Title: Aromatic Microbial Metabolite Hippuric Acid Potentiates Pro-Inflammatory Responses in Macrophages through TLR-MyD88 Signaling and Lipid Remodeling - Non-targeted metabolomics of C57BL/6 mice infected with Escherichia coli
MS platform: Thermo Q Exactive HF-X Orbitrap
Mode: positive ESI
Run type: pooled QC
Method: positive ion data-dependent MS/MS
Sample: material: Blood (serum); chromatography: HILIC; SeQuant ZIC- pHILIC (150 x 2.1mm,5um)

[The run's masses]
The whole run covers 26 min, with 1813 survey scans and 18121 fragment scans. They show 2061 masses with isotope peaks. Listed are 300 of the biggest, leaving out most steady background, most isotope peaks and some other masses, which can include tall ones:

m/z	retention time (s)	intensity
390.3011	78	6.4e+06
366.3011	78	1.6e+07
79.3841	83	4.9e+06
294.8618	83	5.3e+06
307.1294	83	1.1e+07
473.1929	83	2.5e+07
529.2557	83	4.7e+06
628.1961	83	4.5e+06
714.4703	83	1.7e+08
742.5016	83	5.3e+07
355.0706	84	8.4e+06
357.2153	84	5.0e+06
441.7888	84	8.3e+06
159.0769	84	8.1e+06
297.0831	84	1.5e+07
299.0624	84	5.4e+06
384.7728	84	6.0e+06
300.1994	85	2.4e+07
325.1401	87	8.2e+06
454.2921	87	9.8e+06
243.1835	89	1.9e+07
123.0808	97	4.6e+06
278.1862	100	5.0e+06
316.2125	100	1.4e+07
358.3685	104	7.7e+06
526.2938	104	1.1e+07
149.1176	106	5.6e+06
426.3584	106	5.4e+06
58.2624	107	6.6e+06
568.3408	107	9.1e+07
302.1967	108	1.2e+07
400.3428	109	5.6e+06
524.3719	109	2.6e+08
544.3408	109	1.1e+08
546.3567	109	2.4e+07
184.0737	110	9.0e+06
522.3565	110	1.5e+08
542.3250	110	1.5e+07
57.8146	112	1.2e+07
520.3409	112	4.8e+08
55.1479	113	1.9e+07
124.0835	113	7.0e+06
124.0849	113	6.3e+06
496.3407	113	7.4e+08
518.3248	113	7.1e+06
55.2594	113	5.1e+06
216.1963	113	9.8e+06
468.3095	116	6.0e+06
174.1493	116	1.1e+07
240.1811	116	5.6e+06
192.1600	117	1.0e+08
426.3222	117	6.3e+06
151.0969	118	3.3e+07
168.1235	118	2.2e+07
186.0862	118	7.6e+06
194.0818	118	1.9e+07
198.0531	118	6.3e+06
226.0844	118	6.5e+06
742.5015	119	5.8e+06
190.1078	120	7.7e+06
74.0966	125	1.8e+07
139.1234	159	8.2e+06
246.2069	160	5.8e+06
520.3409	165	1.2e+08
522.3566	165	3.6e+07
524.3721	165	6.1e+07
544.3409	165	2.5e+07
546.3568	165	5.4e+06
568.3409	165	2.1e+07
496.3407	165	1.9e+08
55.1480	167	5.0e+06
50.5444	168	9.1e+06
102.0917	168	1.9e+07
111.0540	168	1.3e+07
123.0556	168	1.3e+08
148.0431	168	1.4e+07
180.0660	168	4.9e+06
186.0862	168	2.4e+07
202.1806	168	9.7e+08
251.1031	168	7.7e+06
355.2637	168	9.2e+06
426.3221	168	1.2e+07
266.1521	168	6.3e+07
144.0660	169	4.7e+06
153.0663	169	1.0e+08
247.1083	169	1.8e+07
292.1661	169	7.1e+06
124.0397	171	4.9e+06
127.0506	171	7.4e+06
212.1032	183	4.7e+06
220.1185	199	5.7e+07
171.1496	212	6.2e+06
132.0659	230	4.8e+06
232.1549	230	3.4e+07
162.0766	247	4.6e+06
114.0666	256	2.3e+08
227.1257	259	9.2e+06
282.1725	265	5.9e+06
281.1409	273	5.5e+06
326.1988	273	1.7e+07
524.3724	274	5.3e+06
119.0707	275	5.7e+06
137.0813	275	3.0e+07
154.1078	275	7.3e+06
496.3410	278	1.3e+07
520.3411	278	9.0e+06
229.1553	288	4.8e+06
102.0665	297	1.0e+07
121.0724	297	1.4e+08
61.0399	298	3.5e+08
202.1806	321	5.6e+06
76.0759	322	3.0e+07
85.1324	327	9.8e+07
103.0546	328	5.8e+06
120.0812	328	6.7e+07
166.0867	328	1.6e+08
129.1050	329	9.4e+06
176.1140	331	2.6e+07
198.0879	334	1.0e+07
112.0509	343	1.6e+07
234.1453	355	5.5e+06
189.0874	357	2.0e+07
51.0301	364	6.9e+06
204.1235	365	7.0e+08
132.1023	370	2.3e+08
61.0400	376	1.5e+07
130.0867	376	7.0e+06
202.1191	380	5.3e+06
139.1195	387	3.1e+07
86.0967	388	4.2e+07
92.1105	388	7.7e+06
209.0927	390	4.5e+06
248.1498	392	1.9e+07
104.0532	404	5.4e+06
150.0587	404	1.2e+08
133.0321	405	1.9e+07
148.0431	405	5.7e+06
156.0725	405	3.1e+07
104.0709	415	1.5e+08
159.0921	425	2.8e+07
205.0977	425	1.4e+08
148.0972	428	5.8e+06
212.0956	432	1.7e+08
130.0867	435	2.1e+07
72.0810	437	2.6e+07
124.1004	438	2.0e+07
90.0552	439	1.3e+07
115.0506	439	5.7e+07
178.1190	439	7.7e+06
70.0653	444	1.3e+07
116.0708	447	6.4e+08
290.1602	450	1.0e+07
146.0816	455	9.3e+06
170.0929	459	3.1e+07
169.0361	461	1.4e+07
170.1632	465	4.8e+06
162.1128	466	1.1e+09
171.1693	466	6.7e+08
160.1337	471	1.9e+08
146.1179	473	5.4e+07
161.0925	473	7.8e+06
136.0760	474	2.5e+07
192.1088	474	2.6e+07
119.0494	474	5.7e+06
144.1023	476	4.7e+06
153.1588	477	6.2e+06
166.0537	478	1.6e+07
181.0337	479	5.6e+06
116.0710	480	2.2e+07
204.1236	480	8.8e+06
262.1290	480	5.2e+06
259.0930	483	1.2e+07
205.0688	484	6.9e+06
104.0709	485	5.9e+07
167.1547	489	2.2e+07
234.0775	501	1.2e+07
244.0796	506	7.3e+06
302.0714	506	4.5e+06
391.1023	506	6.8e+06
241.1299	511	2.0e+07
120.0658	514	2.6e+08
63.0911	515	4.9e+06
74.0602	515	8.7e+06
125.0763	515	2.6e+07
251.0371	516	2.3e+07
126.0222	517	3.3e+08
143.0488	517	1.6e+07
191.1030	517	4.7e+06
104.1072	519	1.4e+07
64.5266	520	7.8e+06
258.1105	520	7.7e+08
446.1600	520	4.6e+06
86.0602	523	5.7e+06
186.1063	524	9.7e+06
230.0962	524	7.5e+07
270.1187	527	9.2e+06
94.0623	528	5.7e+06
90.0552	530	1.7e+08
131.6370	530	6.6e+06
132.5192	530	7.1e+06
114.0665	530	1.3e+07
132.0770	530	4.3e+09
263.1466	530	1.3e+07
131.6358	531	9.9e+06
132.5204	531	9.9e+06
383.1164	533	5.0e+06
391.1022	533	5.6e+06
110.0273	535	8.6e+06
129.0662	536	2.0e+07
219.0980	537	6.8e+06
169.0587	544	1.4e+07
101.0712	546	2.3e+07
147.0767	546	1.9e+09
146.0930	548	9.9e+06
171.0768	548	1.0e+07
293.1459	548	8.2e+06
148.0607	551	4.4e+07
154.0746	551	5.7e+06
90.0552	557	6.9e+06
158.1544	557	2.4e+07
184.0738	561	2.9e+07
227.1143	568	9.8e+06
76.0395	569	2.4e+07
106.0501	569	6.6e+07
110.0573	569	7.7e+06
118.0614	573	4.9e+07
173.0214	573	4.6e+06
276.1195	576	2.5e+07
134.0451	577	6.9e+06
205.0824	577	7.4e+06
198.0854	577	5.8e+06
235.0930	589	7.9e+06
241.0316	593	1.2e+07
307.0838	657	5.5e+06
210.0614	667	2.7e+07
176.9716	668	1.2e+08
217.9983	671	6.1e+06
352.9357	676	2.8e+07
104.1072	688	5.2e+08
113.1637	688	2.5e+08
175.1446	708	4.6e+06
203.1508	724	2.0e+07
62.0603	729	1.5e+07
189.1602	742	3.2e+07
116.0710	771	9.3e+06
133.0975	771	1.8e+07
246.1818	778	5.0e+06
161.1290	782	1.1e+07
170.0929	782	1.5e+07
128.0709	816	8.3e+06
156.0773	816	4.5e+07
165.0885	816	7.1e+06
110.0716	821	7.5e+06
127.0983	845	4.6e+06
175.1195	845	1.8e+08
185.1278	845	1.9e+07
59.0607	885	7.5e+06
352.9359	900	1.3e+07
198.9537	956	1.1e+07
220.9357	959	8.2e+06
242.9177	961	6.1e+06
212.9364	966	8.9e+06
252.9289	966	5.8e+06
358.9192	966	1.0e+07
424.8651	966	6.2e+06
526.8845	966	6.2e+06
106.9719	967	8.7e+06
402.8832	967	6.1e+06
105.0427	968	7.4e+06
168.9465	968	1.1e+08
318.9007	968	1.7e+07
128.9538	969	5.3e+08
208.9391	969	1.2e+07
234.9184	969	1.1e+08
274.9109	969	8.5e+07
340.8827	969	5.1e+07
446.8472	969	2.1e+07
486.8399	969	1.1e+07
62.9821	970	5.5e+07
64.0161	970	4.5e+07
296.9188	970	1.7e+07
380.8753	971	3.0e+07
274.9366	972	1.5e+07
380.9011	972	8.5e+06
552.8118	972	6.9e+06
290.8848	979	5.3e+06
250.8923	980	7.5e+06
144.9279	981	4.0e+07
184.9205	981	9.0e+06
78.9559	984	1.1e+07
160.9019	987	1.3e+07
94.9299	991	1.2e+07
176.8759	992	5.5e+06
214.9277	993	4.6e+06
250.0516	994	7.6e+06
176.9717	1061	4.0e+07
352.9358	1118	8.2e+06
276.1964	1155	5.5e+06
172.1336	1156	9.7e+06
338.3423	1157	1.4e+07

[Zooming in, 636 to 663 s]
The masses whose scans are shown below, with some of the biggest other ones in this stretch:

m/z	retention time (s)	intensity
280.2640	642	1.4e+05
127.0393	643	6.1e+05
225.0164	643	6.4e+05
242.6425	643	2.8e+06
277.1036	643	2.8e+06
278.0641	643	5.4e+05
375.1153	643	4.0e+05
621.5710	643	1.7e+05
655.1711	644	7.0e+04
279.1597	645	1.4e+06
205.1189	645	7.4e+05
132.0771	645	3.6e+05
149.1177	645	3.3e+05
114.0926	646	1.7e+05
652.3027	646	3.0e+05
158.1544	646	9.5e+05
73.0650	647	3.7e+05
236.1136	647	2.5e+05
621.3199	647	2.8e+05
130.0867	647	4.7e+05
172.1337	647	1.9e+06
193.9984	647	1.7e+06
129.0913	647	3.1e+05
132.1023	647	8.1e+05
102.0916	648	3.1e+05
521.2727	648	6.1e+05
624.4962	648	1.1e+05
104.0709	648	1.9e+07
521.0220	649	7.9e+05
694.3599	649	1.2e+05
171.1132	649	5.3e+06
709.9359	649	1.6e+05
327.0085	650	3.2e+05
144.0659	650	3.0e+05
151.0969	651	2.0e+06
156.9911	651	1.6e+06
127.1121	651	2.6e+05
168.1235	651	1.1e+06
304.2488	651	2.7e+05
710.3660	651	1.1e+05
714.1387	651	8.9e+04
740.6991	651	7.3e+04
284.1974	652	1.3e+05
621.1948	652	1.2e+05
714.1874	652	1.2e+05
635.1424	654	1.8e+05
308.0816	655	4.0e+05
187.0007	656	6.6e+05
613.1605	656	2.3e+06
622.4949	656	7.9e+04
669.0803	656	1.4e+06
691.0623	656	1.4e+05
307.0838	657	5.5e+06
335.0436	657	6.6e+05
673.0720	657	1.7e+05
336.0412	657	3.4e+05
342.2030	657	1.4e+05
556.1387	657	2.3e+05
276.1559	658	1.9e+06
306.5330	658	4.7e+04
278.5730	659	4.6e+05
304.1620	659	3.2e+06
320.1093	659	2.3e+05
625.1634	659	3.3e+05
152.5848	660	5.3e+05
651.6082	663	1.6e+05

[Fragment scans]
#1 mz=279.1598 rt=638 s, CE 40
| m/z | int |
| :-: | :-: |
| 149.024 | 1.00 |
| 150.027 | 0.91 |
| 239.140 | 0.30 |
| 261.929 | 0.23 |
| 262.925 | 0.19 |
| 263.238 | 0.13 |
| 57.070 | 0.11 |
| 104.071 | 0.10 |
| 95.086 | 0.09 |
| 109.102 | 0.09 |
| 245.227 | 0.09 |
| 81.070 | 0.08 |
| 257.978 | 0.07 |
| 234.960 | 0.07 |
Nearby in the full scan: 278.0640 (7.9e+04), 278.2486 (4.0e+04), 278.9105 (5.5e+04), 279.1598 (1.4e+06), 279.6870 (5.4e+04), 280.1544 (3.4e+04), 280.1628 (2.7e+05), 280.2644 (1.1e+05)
Ion C16H23O4+, likely [M+H]+ of C16H22O4; structure open. Some main peaks are unassigned, so the spectrum may be mixed.

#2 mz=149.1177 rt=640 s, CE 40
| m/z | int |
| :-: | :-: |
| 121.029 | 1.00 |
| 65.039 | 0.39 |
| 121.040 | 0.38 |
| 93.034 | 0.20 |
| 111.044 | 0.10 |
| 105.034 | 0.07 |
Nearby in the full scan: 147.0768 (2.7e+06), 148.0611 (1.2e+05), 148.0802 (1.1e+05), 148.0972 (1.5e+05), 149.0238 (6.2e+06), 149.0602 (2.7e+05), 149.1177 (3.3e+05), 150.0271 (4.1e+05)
Ion formula probably C7H17O3+. The spectrum may be mixed.

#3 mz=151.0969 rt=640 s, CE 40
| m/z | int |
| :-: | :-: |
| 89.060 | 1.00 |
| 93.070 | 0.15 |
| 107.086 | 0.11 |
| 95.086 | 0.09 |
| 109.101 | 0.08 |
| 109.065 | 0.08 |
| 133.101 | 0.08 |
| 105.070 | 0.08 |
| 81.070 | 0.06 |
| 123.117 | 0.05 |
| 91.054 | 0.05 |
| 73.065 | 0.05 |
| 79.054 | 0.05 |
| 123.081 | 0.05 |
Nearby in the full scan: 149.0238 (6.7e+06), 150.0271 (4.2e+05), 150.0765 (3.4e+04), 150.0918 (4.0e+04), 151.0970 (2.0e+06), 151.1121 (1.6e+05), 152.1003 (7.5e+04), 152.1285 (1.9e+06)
Ion C6H15O4+, likely [M+H]+ of C6H14O4; structure open. (p = 1.00). Likely class: Organooxygen compounds.
Assigned peaks:
  m/z 89.060 C4H9O2+
  m/z 79.054 C6H7+
  m/z 73.065 C4H9O+
Chance of each structure for C6H14O4 [M+H]+:
  Triethylene glycol, OCCOCCOCCO, p=52%
  other, p=48%

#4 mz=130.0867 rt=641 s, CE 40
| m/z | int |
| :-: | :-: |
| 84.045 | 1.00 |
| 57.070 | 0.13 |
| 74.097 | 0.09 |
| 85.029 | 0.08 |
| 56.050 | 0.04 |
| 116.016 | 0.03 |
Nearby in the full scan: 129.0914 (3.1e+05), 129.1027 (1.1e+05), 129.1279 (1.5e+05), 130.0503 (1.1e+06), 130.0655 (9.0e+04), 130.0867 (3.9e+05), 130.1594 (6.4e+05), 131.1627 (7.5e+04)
The ion is C6H12NO2+. (p = 1.00). Likely class: Carboxylic acids and derivatives. Possibly formed in the source.
Assigned peaks:
  m/z 85.029 C4H5O2+
  m/z 84.045 C4H6NO+
  m/z 74.097 C4H12N+
  m/z 57.070 C4H9+

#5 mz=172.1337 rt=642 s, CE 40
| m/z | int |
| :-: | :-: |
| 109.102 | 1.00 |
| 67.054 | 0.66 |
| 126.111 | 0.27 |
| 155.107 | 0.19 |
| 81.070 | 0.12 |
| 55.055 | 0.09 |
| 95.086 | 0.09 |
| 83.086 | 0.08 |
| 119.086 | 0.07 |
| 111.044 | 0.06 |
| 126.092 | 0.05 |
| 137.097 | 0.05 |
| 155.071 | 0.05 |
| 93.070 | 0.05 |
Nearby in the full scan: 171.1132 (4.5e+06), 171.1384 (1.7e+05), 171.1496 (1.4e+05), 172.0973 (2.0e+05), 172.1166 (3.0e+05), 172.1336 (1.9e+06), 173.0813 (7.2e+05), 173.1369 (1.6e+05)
Level 3: related to FA 9:2, with +H3N (+17.0265 Da). That gives C9H18NO2+. Treat the relationship as a lead only.
Assigned peaks:
  m/z 155.107 C9H15O2+
  m/z 137.097 C9H13O+
  m/z 126.092 C7H12NO+
  m/z 119.086 C9H11+
  m/z 109.102 C8H13+
  m/z 95.086 C7H11+
  m/z 93.070 C7H9+
  m/z 83.086 C6H11+
  m/z 81.070 C6H9+
  m/z 67.054 C5H7+
  m/z 55.055 C4H7+

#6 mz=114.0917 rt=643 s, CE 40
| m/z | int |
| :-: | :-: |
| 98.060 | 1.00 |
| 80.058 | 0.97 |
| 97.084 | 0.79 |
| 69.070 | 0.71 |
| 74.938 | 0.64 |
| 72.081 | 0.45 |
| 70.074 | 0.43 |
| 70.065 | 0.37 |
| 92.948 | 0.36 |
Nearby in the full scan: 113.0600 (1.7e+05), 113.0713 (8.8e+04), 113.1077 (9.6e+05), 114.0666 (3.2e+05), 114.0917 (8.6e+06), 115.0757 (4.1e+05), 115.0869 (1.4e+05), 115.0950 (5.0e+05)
Ion C6H12NO+, likely [M+H]+ of C6H11NO; structure open. Some main peaks are unassigned, so the spectrum may be mixed.

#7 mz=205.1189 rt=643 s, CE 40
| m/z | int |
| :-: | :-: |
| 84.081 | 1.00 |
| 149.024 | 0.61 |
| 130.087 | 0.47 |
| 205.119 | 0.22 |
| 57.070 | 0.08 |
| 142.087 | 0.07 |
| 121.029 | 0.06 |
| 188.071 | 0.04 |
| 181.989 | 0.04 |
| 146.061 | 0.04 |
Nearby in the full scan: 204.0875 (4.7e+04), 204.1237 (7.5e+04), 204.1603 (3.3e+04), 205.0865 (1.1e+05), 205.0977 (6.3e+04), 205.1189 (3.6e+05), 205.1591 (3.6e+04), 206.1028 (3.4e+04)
Ion C8H17N2O4+, likely [M+H]+ of C8H16N2O4; structure open. (p = 0.99). Likely class: Carboxylic acids and derivatives.
Assigned peaks:
  m/z 205.119 precursor
  m/z 142.087 C7H12NO2+
  m/z 130.087 C6H12NO2+
  m/z 84.081 C5H10N+
  m/z 57.070 C4H9+
Chance of each structure for C8H16N2O4 [M+H]+:
  CML - carboxymethyl lysine, NC(CCCCNCC(=O)O)C(=O)O, p=26%
  other, p=74%

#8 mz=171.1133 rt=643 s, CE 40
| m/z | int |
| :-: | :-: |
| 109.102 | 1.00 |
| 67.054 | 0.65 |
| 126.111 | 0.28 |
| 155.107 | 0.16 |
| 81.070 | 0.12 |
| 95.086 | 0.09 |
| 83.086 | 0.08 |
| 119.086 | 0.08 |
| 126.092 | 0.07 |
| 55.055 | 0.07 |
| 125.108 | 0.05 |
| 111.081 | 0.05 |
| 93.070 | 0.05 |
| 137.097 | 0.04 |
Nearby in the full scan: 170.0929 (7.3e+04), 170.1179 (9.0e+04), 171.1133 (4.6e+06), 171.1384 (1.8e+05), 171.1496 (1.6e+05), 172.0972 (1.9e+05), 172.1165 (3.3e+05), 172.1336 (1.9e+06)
The ion is C8H15N2O2+.

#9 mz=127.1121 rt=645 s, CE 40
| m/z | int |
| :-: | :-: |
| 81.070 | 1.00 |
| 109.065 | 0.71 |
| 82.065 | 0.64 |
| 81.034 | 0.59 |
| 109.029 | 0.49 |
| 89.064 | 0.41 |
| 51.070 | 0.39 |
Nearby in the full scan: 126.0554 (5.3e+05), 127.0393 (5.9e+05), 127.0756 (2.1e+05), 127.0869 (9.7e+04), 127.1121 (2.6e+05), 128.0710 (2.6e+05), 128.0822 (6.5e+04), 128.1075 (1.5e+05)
Ion formula probably C8H15O+. The spectrum may be mixed.

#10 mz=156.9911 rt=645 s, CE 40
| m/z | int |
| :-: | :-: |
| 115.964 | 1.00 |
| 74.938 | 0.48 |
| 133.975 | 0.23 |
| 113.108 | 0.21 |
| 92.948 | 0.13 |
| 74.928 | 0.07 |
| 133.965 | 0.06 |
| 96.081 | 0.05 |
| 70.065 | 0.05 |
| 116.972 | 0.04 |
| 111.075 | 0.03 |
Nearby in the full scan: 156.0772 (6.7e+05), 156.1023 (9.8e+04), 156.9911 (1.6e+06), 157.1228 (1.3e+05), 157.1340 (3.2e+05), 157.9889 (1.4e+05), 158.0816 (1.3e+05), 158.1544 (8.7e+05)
Likely inorganic or metal-containing ion. (p = 0.80)

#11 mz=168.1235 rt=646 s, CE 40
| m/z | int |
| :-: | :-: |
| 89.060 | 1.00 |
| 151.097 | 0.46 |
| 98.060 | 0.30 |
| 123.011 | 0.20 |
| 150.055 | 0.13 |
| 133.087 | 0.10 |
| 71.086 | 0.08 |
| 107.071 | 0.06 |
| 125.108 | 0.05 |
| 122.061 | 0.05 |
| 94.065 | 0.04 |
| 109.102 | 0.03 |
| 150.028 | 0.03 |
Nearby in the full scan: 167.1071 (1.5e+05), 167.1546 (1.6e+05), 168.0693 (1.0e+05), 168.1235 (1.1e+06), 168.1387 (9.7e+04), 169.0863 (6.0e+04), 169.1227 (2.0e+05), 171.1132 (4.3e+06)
The ion is C6H18NO4+. (p = 1.00).
Assigned peaks:
  m/z 151.097 C6H15O4+
  m/z 133.087 C6H13O3+
  m/z 107.071 C4H11O3+
  m/z 89.060 C4H9O2+
  m/z 71.086 C5H11+

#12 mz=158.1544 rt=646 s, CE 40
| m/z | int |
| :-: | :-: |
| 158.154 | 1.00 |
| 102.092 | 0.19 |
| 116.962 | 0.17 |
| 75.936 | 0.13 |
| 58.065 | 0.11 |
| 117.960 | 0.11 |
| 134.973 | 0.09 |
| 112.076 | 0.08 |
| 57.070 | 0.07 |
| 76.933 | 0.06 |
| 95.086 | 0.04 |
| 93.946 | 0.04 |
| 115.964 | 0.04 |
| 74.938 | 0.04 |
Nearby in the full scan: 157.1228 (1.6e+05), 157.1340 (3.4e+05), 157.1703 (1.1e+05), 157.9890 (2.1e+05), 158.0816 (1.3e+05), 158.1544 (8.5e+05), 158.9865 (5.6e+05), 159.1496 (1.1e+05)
Ion formula probably C9H20NO+.

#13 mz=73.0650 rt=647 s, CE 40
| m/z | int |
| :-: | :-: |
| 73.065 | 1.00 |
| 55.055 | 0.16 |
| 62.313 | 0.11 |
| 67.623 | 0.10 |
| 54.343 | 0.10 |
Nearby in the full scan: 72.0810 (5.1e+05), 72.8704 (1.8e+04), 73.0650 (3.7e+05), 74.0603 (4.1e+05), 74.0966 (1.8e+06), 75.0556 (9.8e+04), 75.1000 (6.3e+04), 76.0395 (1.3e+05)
The ion is C4H9O+. A better scan would help confirm this.

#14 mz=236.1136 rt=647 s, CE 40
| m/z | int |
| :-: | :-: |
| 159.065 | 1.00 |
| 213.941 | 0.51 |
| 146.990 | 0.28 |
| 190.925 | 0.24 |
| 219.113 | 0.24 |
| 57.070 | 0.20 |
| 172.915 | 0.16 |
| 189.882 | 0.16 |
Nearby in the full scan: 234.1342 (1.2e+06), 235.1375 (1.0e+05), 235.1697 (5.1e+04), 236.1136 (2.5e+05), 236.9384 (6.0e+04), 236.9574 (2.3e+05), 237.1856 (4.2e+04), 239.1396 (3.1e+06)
[M+NH4]+ of C9H14O6; best candidate, uncertain: triacetin, CC(=O)OCC(COC(C)=O)OC(C)=O.

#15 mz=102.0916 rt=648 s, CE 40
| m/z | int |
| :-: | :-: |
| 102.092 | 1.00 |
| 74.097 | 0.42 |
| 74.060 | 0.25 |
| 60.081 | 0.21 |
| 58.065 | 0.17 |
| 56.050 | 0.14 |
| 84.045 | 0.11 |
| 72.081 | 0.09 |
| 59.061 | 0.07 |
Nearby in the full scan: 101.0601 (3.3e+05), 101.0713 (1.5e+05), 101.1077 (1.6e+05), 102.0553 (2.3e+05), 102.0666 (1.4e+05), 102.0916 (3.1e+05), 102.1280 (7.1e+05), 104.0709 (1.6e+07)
The ion is C5H12NO+. (p = 1.00). Likely class: Carboxylic acids and derivatives. Possibly formed in the source.
Assigned peaks:
  m/z 102.092 precursor
  m/z 74.097 C4H12N+
  m/z 74.060 C3H8NO+
  m/z 72.081 C4H10N+
  m/z 60.081 C3H10N+
  m/z 58.065 C3H8N+
  m/z 56.050 C3H6N+

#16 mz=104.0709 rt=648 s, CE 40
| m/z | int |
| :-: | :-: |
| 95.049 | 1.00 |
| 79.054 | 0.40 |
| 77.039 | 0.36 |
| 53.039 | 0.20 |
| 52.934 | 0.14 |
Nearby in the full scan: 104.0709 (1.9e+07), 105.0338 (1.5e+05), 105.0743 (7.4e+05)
Ion formula probably C4H10NO2+. Some main peaks are unassigned, so the spectrum may be mixed.

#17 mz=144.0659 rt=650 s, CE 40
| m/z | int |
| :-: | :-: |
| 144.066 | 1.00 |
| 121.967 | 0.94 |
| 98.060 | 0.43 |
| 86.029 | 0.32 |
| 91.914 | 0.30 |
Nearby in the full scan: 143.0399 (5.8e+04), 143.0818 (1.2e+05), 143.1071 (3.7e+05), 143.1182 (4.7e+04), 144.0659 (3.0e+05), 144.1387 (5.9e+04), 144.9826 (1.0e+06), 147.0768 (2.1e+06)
Ion formula probably C6H10NO3+.

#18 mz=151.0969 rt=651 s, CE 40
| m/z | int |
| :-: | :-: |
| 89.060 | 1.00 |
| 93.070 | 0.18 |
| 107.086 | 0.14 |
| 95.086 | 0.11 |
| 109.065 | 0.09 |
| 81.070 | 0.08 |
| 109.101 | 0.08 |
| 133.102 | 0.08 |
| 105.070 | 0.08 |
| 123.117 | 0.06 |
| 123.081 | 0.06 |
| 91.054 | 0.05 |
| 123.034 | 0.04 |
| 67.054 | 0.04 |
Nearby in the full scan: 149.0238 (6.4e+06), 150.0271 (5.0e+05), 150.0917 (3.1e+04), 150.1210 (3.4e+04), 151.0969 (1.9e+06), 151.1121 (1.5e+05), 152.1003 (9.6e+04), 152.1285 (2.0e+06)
Ion C6H15O4+, likely [M+H]+ of C6H14O4; structure open. (p = 1.00). Likely class: Organooxygen compounds.
Assigned peaks:
  m/z 89.060 C4H9O2+
Chance of each structure for C6H14O4 [M+H]+:
  Triethylene glycol, OCCOCCOCCO, p=52%
  other, p=48%

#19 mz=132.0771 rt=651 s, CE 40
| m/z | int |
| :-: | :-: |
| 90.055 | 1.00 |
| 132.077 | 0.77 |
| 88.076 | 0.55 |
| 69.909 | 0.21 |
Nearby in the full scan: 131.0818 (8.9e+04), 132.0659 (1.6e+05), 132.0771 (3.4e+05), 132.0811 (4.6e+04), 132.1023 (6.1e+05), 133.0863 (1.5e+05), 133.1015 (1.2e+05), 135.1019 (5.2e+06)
Ion C4H10N3O2+, likely [M+H]+ of C4H9N3O2; structure open. (p = 0.85) Likely class: Carboxylic acids and derivatives. The spectrum may be mixed.
Assigned peaks:
  m/z 132.077 precursor
  m/z 90.055 C3H8NO2+
Chance of each structure for C4H9N3O2 [M+H]+:
  Creatine, CN(CC(=O)O)C(=N)N, p=36%
  2-carbamimidamidopropanoic acid, CC(NC(=N)N)C(=O)O, p=4%
  other, p=60%

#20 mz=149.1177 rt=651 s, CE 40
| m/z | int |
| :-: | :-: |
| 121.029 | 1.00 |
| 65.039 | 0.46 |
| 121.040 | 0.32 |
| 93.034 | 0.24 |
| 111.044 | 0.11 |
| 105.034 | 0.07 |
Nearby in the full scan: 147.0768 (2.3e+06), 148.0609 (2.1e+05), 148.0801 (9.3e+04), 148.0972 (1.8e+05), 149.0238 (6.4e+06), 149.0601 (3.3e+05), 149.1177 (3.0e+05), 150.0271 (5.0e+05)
Ion formula probably C7H17O3+. The spectrum may be mixed.

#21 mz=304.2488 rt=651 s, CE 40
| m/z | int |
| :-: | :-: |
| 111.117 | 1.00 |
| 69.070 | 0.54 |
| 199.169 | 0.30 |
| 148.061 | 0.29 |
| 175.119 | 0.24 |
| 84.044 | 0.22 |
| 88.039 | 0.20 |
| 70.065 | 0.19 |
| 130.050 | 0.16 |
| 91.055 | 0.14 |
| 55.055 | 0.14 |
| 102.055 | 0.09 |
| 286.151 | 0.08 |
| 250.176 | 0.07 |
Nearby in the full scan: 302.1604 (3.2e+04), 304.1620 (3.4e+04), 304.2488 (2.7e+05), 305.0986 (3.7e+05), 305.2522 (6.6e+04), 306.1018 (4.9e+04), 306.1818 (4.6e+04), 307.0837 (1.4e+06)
The ion is C16H34NO4+. A better scan would help confirm this. (p = 0.97).
Assigned peaks:
  m/z 199.169 C12H23O2+
  m/z 111.117 C8H15+
  m/z 91.055 C7H7+
  m/z 69.070 C5H9+
  m/z 55.055 C4H7+

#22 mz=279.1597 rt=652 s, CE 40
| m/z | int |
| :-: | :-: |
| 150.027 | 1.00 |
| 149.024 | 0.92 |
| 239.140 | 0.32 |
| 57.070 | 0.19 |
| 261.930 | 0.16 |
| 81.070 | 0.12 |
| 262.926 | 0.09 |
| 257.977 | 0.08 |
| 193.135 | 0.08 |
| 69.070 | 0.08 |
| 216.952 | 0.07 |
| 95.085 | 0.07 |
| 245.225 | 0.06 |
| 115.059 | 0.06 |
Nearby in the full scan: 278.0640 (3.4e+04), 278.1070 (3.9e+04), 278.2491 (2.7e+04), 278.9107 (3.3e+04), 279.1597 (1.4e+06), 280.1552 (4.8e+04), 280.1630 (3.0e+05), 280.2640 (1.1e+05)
The ion is C16H23O4+. Some main peaks are unassigned, so the spectrum may be mixed.

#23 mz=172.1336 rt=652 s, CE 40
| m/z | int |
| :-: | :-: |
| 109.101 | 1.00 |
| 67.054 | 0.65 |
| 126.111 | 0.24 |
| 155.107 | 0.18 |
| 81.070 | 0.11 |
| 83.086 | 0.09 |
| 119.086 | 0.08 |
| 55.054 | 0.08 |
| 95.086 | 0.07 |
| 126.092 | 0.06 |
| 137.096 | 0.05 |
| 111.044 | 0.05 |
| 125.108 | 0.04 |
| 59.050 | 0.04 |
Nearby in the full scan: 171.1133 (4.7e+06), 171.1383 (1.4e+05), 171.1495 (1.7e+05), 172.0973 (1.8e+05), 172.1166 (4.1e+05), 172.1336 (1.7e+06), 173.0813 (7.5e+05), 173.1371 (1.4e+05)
The ion is C9H18NO2+. (p = 1.00).
Assigned peaks:
  m/z 155.107 C9H15O2+
  m/z 137.096 C9H13O+
  m/z 119.086 C9H11+
  m/z 109.101 C8H13+
  m/z 95.086 C7H11+
  m/z 83.086 C6H11+
  m/z 81.070 C6H9+
  m/z 67.054 C5H7+
  m/z 55.054 C4H7+

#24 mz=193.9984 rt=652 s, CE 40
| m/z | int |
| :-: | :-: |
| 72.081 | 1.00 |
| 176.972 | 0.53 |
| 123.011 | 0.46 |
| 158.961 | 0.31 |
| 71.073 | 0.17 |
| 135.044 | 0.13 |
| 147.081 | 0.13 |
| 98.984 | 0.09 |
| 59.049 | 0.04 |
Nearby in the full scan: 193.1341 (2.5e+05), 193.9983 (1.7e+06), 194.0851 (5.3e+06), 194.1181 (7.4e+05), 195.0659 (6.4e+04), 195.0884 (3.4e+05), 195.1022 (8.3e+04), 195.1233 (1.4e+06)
Ion CH10NO6P2+, likely [M+NH4]+ of CH6O6P2; structure open. The spectrum may be mixed.

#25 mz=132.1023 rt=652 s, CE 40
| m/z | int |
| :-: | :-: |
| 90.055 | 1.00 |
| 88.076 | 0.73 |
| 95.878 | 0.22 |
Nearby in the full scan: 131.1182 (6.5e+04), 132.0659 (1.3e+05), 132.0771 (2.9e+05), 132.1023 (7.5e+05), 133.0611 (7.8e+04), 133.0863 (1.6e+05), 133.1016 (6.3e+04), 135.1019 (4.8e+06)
Ion C6H14NO2+, likely [M+H]+ of C6H13NO2; structure open. (p = 0.73).
Assigned peaks:
  m/z 90.055 C3H8NO2+
  m/z 88.076 C4H10NO+

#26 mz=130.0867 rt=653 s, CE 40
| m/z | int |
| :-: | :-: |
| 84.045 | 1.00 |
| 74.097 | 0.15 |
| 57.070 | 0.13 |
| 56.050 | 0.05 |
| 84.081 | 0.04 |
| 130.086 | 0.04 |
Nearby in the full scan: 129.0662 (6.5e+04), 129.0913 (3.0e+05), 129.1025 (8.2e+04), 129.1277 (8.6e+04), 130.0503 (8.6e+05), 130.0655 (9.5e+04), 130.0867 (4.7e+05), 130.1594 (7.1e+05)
Ion C6H12NO2+, likely [M+H]+ of C6H11NO2; structure open. (p = 0.90) Likely class: Carboxylic acids and derivatives. The spectrum may be mixed.
Assigned peaks:
  m/z 130.086 precursor
  m/z 84.081 C5H10N+
  m/z 84.045 C4H6NO+
  m/z 74.097 C4H12N+
  m/z 57.070 C4H9+
  m/z 56.050 C3H6N+
Chance of each structure for C6H11NO2 [M+H]+:
  Pipecolic acid, O=C(O)C1CCCCN1, p=38%
  other, p=62%

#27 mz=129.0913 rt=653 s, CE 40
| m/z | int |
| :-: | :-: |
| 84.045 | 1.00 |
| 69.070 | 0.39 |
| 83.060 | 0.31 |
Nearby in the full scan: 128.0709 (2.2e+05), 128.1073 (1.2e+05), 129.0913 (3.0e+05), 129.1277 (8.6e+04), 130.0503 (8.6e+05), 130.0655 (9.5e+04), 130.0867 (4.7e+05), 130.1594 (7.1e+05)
Ion C7H13O2+, likely [M+H]+ of C7H12O2; structure open. The spectrum may be mixed.

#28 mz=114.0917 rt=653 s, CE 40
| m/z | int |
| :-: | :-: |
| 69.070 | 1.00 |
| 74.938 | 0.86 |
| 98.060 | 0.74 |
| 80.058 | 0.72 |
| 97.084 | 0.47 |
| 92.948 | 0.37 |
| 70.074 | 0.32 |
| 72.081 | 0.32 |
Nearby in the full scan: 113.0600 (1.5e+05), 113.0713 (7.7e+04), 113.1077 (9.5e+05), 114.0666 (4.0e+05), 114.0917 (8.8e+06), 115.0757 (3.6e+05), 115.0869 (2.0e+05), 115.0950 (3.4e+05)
Ion C6H12NO+, likely [M+H]+ of C6H11NO; structure open. Some main peaks are unassigned, so the spectrum may be mixed.

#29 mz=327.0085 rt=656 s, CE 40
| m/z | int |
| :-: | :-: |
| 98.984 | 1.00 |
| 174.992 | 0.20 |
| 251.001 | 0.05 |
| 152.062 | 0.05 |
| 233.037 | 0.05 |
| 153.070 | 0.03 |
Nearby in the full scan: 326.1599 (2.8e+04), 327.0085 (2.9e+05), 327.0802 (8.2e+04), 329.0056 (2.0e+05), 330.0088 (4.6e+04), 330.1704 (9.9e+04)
Ion formula probably C9H19Cl3O4P+. (p = 0.88) Likely class: Organic phosphoric acids and derivatives.

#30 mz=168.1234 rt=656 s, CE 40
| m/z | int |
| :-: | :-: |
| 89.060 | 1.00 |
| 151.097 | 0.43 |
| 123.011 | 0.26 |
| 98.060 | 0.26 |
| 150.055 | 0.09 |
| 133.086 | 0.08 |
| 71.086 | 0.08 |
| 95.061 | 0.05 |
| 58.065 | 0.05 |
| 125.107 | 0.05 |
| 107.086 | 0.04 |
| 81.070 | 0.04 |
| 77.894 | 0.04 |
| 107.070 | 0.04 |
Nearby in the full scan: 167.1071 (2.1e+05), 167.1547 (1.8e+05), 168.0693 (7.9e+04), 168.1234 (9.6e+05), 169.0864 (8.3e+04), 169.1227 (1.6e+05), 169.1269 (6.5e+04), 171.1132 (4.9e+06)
The ion is C6H18NO4+. (p = 1.00). Likely class: Organooxygen compounds.
Assigned peaks:
  m/z 151.097 C6H15O4+
  m/z 133.086 C6H13O3+
  m/z 89.060 C4H9O2+
  m/z 71.086 C5H11+

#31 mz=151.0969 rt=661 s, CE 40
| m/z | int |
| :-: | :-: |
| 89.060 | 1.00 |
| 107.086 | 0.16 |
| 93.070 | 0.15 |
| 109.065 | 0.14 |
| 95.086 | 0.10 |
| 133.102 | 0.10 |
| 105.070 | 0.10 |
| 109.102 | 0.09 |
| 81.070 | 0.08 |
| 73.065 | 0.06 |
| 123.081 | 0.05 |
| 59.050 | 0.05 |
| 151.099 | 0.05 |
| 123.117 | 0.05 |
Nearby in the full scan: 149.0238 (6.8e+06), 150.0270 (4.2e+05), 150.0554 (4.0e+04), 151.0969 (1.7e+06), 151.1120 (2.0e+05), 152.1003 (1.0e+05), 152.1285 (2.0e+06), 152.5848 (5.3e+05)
Ion C6H15O4+, likely [M+H]+ of C6H14O4; structure open. (p = 1.00). Likely class: Organooxygen compounds.
Assigned peaks:
  m/z 151.099 precursor
  m/z 89.060 C4H9O2+
  m/z 73.065 C4H9O+
  m/z 59.050 C3H7O+
Chance of each structure for C6H14O4 [M+H]+:
  Triethylene glycol, OCCOCCOCCO, p=52%
  other, p=48%

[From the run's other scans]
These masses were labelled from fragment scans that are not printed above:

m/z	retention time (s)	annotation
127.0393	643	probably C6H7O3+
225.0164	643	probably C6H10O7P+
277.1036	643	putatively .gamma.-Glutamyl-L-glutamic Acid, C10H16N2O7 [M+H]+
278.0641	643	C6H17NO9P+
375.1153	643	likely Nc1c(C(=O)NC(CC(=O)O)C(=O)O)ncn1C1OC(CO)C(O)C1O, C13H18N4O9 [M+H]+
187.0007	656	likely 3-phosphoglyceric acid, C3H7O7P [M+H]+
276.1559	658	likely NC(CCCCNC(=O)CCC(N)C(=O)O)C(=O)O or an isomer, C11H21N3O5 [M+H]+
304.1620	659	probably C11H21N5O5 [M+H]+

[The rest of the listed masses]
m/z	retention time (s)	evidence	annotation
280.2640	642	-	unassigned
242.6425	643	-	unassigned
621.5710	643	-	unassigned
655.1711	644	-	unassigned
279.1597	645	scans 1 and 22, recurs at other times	probably C16H22O4 [M+H]+ (the spectrum may be mixed) (perhaps background, or a peak's tail)
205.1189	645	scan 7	probably C8H16N2O4 [M+H]+
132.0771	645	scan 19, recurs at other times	probably C4H9N3O2 [M+H]+ (the spectrum may be mixed) (perhaps background, or a peak's tail)
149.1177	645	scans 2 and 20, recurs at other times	tentatively C7H17O3+ (the spectrum may be mixed) (perhaps background, or a peak's tail)
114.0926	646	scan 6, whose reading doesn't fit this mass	unassigned
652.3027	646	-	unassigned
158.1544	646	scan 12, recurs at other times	tentatively C9H20NO+ (perhaps background, or a peak's tail)
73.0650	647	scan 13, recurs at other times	probably C4H9O+ (perhaps background, or a peak's tail)
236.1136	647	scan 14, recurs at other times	tentatively triacetin, C9H14O6 [M+NH4]+ (perhaps background, or a peak's tail)
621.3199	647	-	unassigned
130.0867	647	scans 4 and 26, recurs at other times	probably C6H11NO2 [M+H]+ (the spectrum may be mixed) (perhaps background, or a peak's tail)
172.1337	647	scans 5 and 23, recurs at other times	C9H18NO2+ (perhaps background, or a peak's tail)
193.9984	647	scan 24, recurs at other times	probably CH6O6P2 [M+NH4]+ (the spectrum may be mixed) (perhaps background, or a peak's tail)
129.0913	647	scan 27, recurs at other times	probably C7H12O2 [M+H]+ (the spectrum may be mixed) (perhaps background, or a peak's tail)
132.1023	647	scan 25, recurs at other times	probably C6H13NO2 [M+H]+ (perhaps background, or a peak's tail)
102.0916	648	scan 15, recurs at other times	C5H12NO+ (perhaps background, or a peak's tail)
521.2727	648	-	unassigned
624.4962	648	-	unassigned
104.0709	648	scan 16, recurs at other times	tentatively C4H10NO2+ (the spectrum may be mixed) (perhaps background, or a peak's tail)
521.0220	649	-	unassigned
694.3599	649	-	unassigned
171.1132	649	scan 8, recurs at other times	probably C8H15N2O2+ (perhaps background, or a peak's tail)
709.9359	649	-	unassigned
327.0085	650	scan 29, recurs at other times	tentatively C9H19Cl3O4P+ (perhaps background, or a peak's tail)
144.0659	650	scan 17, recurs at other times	tentatively C6H10NO3+ (perhaps background, or a peak's tail)
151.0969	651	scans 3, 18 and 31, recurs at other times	probably C6H14O4 [M+H]+ (perhaps background, or a peak's tail)
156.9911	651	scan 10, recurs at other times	probably an inorganic or metal-containing ion (perhaps background, or a peak's tail)
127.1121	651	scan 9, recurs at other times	tentatively C8H15O+ (the spectrum may be mixed) (perhaps background, or a peak's tail)
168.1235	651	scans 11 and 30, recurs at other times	C6H18NO4+ (perhaps background, or a peak's tail)
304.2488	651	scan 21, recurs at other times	probably C16H34NO4+ (perhaps background, or a peak's tail)
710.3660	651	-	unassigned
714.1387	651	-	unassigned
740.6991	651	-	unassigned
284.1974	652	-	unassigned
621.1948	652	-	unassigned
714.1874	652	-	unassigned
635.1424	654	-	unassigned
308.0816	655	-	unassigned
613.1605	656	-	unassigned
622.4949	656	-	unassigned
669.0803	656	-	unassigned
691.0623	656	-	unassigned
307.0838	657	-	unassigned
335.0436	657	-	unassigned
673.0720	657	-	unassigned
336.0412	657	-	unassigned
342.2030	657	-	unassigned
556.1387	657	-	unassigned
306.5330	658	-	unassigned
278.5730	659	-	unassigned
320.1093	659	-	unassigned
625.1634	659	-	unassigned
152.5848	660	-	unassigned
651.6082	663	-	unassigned